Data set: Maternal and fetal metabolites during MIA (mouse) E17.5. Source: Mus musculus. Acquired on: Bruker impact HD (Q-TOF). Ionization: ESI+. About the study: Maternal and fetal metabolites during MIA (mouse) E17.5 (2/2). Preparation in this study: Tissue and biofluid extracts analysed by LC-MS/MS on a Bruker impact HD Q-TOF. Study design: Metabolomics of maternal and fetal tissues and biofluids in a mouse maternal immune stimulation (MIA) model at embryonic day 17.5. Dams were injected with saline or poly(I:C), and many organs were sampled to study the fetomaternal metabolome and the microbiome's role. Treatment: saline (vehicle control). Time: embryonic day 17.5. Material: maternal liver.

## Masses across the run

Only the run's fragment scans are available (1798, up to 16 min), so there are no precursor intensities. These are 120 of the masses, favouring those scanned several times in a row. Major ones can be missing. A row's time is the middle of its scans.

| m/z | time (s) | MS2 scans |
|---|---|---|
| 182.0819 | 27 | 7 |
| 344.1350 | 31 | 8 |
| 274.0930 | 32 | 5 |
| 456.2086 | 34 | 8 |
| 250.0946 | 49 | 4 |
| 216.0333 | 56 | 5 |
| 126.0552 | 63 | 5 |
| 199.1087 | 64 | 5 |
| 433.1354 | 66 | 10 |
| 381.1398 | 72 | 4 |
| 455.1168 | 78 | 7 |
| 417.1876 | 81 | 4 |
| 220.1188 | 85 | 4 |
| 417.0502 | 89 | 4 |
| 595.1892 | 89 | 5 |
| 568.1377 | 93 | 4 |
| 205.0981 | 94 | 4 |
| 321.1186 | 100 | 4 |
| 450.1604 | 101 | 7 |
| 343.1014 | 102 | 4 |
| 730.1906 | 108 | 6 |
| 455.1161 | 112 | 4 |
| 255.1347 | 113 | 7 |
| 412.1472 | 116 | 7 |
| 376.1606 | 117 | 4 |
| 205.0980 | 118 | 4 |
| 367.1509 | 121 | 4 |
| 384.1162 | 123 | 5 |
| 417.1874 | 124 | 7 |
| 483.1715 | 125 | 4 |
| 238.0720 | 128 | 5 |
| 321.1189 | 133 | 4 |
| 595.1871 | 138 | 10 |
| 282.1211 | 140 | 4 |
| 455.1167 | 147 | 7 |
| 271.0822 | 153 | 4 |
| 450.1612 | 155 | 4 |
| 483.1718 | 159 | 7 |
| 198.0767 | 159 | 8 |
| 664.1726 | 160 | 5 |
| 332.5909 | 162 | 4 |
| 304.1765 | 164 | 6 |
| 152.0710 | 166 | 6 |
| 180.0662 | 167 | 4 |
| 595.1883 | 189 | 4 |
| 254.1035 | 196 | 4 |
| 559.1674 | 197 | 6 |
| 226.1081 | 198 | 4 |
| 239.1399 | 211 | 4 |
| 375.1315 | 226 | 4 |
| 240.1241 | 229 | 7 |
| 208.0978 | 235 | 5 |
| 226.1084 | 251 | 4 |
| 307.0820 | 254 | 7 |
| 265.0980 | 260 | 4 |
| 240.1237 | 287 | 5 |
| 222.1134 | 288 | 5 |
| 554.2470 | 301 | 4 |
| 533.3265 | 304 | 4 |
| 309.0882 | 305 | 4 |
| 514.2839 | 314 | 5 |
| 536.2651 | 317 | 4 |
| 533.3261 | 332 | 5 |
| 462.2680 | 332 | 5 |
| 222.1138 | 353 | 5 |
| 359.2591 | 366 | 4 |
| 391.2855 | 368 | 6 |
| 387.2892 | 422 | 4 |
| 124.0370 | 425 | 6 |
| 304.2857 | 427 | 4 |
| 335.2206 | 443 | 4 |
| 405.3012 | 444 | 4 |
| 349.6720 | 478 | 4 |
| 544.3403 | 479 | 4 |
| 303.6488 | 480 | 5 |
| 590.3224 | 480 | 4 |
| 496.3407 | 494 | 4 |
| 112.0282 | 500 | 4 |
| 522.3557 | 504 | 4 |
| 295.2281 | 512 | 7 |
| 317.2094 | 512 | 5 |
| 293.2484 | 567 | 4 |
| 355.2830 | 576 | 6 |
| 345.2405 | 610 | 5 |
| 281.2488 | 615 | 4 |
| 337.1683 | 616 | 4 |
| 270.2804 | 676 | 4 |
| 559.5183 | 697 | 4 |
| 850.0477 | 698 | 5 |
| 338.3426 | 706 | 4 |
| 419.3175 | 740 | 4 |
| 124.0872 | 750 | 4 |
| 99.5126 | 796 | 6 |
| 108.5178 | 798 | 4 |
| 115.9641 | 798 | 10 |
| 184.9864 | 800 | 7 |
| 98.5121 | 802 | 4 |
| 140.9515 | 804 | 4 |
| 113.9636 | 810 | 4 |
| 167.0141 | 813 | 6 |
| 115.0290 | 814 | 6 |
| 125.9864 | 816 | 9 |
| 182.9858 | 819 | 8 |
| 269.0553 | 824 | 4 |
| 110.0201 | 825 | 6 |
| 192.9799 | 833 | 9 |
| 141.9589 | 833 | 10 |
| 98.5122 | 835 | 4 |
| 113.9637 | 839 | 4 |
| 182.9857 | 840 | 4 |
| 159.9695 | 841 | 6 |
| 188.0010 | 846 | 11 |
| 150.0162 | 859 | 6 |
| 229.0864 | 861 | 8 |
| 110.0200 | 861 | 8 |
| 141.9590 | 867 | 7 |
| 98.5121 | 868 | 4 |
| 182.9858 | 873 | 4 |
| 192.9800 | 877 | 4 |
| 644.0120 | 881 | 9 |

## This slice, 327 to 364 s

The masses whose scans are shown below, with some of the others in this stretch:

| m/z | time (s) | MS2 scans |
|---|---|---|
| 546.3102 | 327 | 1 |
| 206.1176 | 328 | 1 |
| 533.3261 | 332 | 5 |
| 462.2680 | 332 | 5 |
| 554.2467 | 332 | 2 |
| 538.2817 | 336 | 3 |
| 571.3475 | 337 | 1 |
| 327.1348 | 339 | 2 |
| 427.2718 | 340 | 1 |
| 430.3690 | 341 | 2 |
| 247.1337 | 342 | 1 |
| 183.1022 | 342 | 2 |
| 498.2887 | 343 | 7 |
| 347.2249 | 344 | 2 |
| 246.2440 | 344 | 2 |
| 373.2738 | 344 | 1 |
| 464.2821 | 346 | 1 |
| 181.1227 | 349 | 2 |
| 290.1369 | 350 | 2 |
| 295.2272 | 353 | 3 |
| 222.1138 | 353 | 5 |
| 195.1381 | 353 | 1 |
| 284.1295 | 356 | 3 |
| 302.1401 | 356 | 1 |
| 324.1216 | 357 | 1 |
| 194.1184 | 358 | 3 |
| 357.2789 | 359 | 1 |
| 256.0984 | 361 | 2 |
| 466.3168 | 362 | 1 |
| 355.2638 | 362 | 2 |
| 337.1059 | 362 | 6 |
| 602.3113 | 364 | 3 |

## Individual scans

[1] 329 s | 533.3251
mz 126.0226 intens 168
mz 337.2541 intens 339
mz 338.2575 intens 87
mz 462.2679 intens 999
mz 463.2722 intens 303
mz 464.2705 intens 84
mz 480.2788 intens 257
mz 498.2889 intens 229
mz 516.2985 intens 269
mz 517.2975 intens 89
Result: Formula C26H45NO7S, ion [M+NH4]+. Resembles Taurocholic acid (CC(CCC(O)=NCCS(=O)(=O)O)C1CCC2C3C(O)CC4CC(O)CCC4(C)C3CC(O)C12C) but not peak for peak; possibly an isomer.
Assigned peaks:
516.2985 = C26H46NO7S+ (NH3 lost)
498.2889 = C26H44NO6S+ (H2O + NH3 lost)
480.2788 = C26H42NO5S+ (2 H2O + NH3 lost)
462.2679 = C26H40NO4S+
126.0226 = C2H8NO3S+

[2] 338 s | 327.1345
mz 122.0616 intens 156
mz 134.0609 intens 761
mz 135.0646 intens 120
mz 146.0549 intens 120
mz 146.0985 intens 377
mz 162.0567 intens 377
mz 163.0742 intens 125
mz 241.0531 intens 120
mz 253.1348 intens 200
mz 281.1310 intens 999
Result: Likely formula C18H18N2O4 ([M+H]+, ion C18H19N2O4+).

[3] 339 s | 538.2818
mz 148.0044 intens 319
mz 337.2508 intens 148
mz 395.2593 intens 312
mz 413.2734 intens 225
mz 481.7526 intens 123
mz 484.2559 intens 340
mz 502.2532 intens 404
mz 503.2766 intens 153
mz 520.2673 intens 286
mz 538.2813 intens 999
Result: Elutes with scan 1, and together they fit one molecule, C26H45NO7S, as [M+NH4]+ there and [M+Na]+ here. The ion is then C26H45NNaO7S+.

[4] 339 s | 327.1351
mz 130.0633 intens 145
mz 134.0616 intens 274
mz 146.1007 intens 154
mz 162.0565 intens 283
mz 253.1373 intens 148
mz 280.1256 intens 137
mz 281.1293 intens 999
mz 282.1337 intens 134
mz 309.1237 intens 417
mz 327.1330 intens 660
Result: Likely formula C18H18N2O4 ([M+H]+, ion C18H19N2O4+).

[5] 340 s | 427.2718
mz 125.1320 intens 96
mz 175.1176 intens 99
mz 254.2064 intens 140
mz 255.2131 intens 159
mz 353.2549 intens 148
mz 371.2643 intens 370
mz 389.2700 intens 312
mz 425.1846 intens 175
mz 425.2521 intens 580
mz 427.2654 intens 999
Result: By mass alone: 125.1320 C9H17+. Formula: undetermined. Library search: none.

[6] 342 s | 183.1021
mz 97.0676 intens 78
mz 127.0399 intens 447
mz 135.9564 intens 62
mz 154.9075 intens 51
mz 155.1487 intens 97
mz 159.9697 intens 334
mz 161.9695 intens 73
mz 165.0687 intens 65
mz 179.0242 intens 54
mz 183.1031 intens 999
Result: Likely formula C10H14O3 ([M+H]+, ion C10H15O3+).

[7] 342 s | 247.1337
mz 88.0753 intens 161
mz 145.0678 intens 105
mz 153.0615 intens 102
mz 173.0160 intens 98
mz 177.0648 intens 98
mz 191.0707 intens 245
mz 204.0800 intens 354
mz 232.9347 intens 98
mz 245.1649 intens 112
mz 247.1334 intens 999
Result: Neutral losses: C4H8 to 191.0707. Formula: undetermined. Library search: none.

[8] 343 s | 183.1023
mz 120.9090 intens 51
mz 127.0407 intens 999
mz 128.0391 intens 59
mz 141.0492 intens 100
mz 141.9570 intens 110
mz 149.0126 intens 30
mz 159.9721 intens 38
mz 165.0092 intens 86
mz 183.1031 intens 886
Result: Best ion formula, uncertain: C10H15O3+. This scan alone may not settle the call. Some main peaks are unassigned, so the spectrum may be mixed.

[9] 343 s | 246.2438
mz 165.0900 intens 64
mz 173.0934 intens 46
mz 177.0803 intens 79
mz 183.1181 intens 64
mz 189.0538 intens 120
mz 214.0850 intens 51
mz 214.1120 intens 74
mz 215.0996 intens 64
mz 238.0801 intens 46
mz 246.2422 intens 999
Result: Ion formula C14H32NO2+; adduct and structure open. This scan alone may not settle the call.

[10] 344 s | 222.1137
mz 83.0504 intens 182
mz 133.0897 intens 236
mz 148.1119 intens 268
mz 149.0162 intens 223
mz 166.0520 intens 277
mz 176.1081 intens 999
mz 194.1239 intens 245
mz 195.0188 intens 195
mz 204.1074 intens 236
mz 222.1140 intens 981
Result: Likely formula C12H15NO3 ([M+H]+, ion C12H16NO3+).

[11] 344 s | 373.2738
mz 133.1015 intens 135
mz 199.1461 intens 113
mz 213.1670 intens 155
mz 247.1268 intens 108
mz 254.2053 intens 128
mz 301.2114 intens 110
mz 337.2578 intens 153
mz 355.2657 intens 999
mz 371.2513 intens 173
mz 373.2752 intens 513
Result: Ion formula C24H37O3+; adduct and structure open.
Assigned peaks:
373.2752 = precursor
355.2657 = C24H35O2+ (H2O lost)
133.1015 = C10H13+

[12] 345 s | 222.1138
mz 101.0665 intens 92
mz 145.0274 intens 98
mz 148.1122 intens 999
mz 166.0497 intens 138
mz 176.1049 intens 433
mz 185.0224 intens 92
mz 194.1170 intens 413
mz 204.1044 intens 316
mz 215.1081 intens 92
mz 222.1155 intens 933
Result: Neutral losses: C2H2O3 to 148.1122. By mass alone: 148.1122 C10H14N+. Formula: undetermined. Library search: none.

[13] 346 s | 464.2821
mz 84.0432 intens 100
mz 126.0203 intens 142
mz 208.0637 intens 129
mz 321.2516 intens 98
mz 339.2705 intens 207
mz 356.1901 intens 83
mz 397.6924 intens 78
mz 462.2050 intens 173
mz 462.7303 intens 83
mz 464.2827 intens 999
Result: Formula: undetermined. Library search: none.

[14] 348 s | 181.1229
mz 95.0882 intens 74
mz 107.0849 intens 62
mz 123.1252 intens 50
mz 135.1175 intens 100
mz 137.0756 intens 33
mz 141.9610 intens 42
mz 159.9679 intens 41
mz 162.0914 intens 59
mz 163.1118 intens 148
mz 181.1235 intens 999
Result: Likely formula C11H16O2 ([M+H]+, ion C11H17O2+).

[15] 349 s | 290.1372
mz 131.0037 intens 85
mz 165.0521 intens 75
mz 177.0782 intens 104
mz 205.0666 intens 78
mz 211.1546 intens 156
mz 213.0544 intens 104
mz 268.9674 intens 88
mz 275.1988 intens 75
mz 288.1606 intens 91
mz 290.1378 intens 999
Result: Best ion formula, uncertain: C14H21NNaO4+. This ion alone may not settle the call.

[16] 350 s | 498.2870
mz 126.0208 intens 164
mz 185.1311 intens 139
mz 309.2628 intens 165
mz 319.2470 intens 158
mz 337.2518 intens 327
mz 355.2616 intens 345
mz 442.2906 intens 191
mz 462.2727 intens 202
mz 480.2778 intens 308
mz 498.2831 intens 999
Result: Best ion formula, uncertain: C29H40NO6+.

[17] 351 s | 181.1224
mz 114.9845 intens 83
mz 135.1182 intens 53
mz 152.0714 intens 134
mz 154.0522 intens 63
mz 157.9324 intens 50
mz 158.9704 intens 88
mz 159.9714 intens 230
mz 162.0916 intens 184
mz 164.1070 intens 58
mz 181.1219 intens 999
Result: Ion formula C11H17O2+; adduct and structure open. This scan alone may not settle the call.

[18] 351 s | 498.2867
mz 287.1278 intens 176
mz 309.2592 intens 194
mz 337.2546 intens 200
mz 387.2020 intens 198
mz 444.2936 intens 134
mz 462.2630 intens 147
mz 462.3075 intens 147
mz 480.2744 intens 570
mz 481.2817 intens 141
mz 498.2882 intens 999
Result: Best ion formula, uncertain: C29H40NO6+.

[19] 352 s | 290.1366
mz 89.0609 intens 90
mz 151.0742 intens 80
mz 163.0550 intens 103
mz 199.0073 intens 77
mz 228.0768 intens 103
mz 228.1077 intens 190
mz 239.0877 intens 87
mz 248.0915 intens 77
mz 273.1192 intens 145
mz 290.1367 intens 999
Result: Best ion formula, uncertain: C14H21NNaO4+. This ion alone may not settle the call.

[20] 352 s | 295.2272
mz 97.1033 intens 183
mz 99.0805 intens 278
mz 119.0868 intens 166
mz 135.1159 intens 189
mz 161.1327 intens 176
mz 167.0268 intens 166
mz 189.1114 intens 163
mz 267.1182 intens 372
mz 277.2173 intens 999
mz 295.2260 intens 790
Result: Ion formula C18H31O3+; adduct and structure open.

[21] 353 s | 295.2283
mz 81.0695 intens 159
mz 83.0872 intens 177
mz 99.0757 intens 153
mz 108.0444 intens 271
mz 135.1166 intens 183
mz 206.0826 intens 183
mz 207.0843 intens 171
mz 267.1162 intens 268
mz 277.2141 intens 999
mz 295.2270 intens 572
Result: Best ion formula, uncertain: C18H31O3+.

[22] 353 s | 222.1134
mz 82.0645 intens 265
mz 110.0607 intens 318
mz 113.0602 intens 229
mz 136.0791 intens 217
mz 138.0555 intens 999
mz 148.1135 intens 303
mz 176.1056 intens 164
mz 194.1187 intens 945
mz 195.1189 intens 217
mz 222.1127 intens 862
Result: Likely formula C12H15NO3 ([M+H]+, ion C12H16NO3+). This scan alone may not settle the call.
Assigned peaks:
222.1127 = precursor
194.1187 = C11H16NO2+ (CO lost)
138.0555 = C7H8NO2+ (C5H8O lost)
113.0602 = C6H9O2+
110.0607 = C6H8NO+
82.0645 = C5H8N+
Ranked candidates for C12H15NO3 [M+H]+:
CCC(C)C1C(=O)OCc2ccc(C=O)n21: 0.38
CC(C)CC1C(=O)OCc2ccc(C=O)n21: 0.13
none of these: 0.49

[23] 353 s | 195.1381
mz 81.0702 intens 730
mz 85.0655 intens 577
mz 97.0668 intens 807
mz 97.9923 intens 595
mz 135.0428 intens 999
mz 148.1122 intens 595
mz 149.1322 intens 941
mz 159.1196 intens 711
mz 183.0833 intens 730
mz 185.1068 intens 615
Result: Best ion formula, uncertain: C12H19O2+.

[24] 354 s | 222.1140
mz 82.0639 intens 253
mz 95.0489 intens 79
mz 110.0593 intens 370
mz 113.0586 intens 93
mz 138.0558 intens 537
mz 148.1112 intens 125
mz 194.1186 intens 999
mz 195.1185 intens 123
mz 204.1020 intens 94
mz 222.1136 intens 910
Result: Ion formula C12H16NO3+; adduct and structure open. This scan alone may not settle the call.
Assigned peaks:
222.1136 = precursor
204.1020 = C12H14NO2+ (H2O lost)
194.1186 = C11H16NO2+ (CO lost)
138.0558 = C7H8NO2+ (C5H8O lost)
110.0593 = C6H8NO+
95.0489 = C6H7O+
Ranked candidates for C12H15NO3 [M+H]+:
CCC(C)C1C(=O)OCc2ccc(C=O)n21: 0.34
CC(C)CC1C(=O)OCc2ccc(C=O)n21: 0.12
none of these: 0.54

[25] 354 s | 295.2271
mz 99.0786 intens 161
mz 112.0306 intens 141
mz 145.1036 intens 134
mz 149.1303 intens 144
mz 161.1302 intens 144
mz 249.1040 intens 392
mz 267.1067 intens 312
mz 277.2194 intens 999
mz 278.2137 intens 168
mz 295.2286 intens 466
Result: Best ion formula, uncertain: C18H31O3+. Some main peaks are unassigned, so the spectrum may be mixed.

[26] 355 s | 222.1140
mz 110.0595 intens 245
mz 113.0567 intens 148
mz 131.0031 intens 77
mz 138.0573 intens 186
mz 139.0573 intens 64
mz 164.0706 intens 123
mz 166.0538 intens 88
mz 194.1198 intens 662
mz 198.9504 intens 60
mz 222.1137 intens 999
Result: Ion formula C12H16NO3+; adduct and structure open. This scan alone may not settle the call.

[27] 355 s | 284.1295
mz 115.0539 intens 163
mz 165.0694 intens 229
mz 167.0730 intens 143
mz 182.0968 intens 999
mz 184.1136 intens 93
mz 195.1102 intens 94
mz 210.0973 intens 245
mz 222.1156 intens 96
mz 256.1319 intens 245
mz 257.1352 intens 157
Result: Likely formula C17H17NO3 ([M+H]+, ion C17H18NO3+).
Assigned peaks:
182.0968 = C13H12N+
167.0730 = C12H9N+•
165.0694 = C13H9+
115.0539 = C9H7+

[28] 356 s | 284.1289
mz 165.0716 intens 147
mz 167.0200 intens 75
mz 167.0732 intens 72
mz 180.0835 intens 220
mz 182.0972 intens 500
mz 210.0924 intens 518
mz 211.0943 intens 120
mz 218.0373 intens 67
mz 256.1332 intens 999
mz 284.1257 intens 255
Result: Likely formula C17H17NO3 ([M+H]+, ion C17H18NO3+).
Assigned peaks:
284.1257 = precursor
256.1332 = C16H18NO2+ (CO lost)
210.0924 = C14H12NO+ (C3H6O2 lost)
182.0972 = C13H12N+

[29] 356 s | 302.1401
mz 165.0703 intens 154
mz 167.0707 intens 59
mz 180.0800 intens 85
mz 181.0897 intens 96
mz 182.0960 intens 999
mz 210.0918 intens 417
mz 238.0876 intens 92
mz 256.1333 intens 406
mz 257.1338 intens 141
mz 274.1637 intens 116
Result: Best ion formula, uncertain: C17H20NO4+.
Assigned peaks:
256.1333 = C16H18NO2+ (CH2O2 lost)
238.0876 = C15H12NO2+
210.0918 = C14H12NO+ (C3H8O3 lost)
182.0960 = C13H12N+
167.0707 = C9H11O3+
165.0703 = C13H9+

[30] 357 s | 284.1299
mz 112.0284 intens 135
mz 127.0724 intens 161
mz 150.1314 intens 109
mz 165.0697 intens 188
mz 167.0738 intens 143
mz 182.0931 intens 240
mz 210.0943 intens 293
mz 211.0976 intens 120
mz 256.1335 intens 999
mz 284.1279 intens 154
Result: Likely formula C17H17NO3 ([M+H]+, ion C17H18NO3+). This scan alone may not settle the call.
Assigned peaks:
284.1279 = precursor
256.1335 = C16H18NO2+ (CO lost)
182.0931 = C10H14O3+•
167.0738 = C12H9N+•
165.0697 = C13H9+

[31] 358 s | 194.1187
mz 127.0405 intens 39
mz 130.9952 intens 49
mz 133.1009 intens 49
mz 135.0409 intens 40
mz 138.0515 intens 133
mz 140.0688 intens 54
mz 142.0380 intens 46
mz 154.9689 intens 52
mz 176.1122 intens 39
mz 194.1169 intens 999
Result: Likely formula C11H15NO2 ([M+H]+, ion C11H16NO2+).

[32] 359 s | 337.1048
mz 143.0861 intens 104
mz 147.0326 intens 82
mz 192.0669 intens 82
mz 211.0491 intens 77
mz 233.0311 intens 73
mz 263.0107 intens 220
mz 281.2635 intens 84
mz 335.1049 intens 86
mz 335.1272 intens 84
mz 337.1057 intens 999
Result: By mass alone: 143.0861 C11H11+. Formula: undetermined. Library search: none.

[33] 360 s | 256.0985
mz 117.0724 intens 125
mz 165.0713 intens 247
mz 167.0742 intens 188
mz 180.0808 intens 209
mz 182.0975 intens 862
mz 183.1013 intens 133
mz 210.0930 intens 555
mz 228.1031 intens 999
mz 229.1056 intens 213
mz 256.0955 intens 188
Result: Neutral losses: CO to 228.1031, CH2O2 to 210.0930, C2H2O3 to 182.0975. Formula candidates: C10H19NNaO3S+ 0.08. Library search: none.

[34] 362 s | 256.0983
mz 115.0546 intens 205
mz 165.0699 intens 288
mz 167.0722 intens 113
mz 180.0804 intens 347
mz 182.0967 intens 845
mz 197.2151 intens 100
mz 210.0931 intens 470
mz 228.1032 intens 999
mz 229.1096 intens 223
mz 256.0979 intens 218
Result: Neutral losses: CO to 228.1032, CH2O2 to 210.0931, C2H2O3 to 182.0967. By mass alone: 115.0546 C9H7+. Formula: undetermined. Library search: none.

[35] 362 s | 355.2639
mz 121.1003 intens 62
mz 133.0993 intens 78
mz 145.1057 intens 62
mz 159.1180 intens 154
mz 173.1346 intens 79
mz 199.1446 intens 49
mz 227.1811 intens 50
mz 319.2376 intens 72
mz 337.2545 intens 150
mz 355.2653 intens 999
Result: Ion formula C24H35O2+; adduct and structure open.

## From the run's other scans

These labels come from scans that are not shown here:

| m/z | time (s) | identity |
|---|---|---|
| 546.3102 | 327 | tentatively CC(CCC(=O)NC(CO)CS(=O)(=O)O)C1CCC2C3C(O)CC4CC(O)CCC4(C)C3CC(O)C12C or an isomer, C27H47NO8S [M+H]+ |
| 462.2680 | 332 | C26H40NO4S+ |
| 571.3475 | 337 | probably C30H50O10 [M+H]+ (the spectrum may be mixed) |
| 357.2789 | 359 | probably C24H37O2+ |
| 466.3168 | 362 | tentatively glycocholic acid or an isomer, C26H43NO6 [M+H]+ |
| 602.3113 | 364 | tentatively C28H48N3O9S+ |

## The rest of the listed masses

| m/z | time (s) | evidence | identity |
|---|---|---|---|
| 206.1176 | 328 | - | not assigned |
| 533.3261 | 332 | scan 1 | tentatively Taurocholic acid or an isomer, C26H45NO7S [M+NH4]+ |
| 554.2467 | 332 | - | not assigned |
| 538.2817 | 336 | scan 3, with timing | probably [M+Na]+ of the molecule that gives 533.3261 (tentatively Taurocholic acid or an isomer) |
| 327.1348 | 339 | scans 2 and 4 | probably C18H18N2O4 [M+H]+ |
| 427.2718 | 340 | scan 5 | not assigned |
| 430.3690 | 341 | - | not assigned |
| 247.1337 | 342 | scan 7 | not assigned |
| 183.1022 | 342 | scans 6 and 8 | probably C10H14O3 [M+H]+ |
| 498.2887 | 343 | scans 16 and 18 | tentatively C29H40NO6+ |
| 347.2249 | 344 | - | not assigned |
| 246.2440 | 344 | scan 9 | probably C14H32NO2+ |
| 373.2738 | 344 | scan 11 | C24H37O3+ |
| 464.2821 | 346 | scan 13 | not assigned |
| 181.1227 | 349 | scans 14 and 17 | probably C11H16O2 [M+H]+ |
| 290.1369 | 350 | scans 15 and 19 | tentatively C14H21NNaO4+ |
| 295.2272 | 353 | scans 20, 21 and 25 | probably C18H31O3+ |
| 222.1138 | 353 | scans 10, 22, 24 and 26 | probably C12H15NO3 [M+H]+ |
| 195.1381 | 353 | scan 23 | tentatively C12H19O2+ |
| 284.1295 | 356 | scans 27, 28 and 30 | probably C17H17NO3 [M+H]+ |
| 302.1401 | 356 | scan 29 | tentatively C17H20NO4+ |
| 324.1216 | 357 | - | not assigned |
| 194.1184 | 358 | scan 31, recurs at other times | probably C11H15NO2 [M+H]+ (perhaps background, or a peak's tail) |
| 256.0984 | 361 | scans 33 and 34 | not assigned |
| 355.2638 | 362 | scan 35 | probably C24H35O2+ |
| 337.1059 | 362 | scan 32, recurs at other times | not assigned (perhaps background, or a peak's tail) |

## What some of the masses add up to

- At 332 s, 2 masses probably come from one molecule, tentatively Taurocholic acid or an isomer (C26H45NO7S): 533.3261 [M+NH4]+ and 538.2817 [M+Na]+.